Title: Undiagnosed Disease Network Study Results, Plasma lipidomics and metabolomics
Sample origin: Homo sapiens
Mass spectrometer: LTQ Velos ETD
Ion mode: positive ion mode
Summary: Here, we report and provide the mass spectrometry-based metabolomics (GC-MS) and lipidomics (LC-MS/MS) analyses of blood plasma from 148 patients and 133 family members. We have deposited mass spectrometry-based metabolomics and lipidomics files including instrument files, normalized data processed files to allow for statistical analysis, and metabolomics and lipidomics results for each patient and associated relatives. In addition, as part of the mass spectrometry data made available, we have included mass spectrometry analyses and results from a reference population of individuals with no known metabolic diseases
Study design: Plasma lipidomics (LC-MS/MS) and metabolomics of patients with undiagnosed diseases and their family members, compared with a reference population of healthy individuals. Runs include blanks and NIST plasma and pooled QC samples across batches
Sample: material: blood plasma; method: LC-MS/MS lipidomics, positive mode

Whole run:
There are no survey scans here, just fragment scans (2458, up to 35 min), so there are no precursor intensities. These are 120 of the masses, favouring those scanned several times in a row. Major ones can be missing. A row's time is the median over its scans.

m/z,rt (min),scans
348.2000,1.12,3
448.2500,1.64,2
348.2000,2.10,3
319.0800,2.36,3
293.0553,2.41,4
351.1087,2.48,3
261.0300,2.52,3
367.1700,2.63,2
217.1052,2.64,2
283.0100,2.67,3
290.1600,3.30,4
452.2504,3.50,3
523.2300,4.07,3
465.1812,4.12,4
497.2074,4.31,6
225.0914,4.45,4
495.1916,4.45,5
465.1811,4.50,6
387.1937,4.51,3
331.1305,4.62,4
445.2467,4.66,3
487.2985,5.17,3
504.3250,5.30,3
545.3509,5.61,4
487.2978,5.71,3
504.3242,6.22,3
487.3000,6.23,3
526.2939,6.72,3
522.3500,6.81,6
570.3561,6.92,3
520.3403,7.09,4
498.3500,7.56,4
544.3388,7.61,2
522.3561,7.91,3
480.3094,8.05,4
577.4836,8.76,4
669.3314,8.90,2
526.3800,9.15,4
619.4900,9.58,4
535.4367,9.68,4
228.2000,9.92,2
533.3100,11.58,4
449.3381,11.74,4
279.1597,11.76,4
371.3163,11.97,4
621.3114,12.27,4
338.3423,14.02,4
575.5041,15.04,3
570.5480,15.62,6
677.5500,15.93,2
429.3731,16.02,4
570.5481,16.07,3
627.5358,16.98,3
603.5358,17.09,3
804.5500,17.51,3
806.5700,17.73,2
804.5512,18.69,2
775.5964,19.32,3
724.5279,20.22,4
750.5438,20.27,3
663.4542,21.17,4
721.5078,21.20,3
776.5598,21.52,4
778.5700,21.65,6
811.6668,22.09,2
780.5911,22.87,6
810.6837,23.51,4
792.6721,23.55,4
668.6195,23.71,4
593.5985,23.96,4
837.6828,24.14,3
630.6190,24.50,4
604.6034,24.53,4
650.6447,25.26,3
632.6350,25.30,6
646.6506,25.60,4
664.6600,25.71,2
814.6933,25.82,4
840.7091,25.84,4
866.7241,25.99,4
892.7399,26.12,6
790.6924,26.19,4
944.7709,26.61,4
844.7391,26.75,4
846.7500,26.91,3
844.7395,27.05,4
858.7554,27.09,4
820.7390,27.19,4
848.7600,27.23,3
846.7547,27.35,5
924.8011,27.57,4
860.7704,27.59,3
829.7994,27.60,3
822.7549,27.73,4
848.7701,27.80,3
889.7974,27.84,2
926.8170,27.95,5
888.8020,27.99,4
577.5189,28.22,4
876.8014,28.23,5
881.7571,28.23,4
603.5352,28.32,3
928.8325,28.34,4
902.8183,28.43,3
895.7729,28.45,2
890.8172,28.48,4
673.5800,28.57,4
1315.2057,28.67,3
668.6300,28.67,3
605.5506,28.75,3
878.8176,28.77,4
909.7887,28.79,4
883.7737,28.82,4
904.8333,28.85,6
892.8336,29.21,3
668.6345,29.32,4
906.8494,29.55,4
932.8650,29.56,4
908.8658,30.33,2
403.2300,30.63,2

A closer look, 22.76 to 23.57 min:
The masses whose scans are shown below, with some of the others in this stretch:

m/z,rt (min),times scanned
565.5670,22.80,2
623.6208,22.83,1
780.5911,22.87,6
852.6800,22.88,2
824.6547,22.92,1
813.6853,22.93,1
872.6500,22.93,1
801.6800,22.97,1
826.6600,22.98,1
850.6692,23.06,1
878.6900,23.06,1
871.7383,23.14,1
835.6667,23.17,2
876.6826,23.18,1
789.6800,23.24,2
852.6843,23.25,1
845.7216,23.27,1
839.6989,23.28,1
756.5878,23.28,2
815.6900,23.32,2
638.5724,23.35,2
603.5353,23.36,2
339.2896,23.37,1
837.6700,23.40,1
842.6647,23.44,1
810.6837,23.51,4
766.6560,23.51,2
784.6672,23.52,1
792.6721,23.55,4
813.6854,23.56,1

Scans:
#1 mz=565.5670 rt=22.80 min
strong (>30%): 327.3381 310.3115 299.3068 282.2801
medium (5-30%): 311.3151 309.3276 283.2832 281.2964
[M+H]+ of C36H72N2O2; probably N-[2-(hexadecanoylamino)ethyl]octadecanamide, CCCCCCCCCCCCCCCCCC(=O)NCCNC(=O)CCCCCCCCCCCCCCC or a near isomer.

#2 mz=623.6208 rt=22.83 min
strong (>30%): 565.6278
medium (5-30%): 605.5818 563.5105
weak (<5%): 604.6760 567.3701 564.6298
Likely inorganic or metal-containing ion.

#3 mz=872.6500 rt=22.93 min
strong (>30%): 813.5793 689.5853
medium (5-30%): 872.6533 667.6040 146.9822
Precursor loses C3H9N to 813.5793. Ion C50H92NNaO7P+, likely [M+Na]+ of C50H92NO7P; structure open.

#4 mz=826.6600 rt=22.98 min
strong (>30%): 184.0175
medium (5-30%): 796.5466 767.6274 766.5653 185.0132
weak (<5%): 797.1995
Ion formula probably C48H91NO7P+. What was isolated is the M+2 isotope of that ion.

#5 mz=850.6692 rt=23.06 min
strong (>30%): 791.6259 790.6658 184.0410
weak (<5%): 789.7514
Composition C50H93NO7P+; not identified further. A better scan would help confirm this.

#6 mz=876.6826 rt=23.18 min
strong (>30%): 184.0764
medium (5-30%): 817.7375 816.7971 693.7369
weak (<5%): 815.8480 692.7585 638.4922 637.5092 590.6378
Probably PC O-44:6, C52H94NO7P, as [M+H]+.

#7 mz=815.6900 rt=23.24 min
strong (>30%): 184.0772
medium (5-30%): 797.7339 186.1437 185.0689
Tentatively the lipid SM 42:2;O2 (C47H93N2O6P, [M+H]+). What was isolated is the M+2 isotope of that ion.

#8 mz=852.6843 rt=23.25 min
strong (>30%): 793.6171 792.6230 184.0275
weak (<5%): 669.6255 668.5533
Ion formula probably C50H95NO7P+. A better scan would help confirm this.

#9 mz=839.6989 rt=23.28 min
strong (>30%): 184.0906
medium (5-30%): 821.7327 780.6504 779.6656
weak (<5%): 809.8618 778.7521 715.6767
Ion formula probably C49H96N2O6P+. A better scan would help confirm this. Some main peaks are unassigned, so the spectrum may be mixed.

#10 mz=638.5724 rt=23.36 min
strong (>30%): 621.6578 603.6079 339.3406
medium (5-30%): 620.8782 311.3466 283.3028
Ion formula probably C39H76NO5+. A better scan would help confirm this. Some main peaks are unassigned, so the spectrum may be mixed.

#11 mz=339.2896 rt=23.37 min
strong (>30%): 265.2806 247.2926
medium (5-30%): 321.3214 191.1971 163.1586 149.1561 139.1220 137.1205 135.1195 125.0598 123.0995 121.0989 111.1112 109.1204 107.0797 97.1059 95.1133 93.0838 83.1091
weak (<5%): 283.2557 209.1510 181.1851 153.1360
Composition C21H39O3+; not identified further. A better scan would help confirm this.

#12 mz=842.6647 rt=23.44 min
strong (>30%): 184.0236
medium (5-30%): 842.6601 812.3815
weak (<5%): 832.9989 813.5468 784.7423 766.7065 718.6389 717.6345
Ion C48H93NO8P+, likely [M+H]+ of C48H92NO8P; structure open. A better scan would help confirm this.

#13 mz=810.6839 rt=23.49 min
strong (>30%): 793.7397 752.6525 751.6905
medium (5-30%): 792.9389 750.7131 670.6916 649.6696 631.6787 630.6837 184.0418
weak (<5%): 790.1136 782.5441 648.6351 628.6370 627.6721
Ion formula probably C48H92NO8+. A better scan would help confirm this. Some main peaks are unassigned, so the spectrum may be mixed.

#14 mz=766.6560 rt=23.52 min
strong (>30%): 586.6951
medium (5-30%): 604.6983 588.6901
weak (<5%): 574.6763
Composition C46H88NO7+; not identified further. A better scan would help confirm this. Some main peaks are unassigned, so the spectrum may be mixed.

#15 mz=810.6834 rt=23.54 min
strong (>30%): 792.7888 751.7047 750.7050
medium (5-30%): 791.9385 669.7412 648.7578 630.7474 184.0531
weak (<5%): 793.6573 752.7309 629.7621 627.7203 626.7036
Ion formula probably C48H92NO8+. A better scan would help confirm this. Some main peaks are unassigned, so the spectrum may be mixed.

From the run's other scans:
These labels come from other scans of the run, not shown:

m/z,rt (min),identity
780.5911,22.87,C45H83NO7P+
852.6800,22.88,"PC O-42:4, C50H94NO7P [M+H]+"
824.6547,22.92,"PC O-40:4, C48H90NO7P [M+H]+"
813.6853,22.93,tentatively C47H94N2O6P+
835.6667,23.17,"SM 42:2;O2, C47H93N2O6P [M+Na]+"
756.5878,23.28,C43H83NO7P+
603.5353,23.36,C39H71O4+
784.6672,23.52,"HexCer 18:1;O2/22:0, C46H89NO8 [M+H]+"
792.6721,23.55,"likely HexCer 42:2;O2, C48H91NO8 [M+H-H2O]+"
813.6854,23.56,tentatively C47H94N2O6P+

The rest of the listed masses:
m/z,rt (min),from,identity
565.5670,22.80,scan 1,"likely N-[2-(hexadecanoylamino)ethyl]octadecanamide or an isomer, C36H72N2O2 [M+H]+, usually a lab contaminant"
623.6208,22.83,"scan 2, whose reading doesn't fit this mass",unknown
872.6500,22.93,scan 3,probably C50H92NO7P [M+Na]+
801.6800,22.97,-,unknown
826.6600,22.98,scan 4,perhaps an isotope peak of C48H91NO7P+
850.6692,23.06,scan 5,probably C50H93NO7P+
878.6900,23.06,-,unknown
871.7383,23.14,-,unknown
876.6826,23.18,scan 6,"likely PC O-44:6, C52H94NO7P [M+H]+"
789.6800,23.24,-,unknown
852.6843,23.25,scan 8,tentatively C50H95NO7P+
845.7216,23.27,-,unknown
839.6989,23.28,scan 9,tentatively C49H96N2O6P+ (the spectrum may be mixed)
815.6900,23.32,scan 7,perhaps an isotope peak of C47H94N2O6P+
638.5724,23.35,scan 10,tentatively C39H76NO5+ (the spectrum may be mixed)
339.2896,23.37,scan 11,probably C21H39O3+
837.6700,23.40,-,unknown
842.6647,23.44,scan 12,probably C48H92NO8P [M+H]+
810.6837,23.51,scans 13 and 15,tentatively C48H92NO8+ (the spectrum may be mixed)
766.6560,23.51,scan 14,probably C46H88NO7+ (the spectrum may be mixed)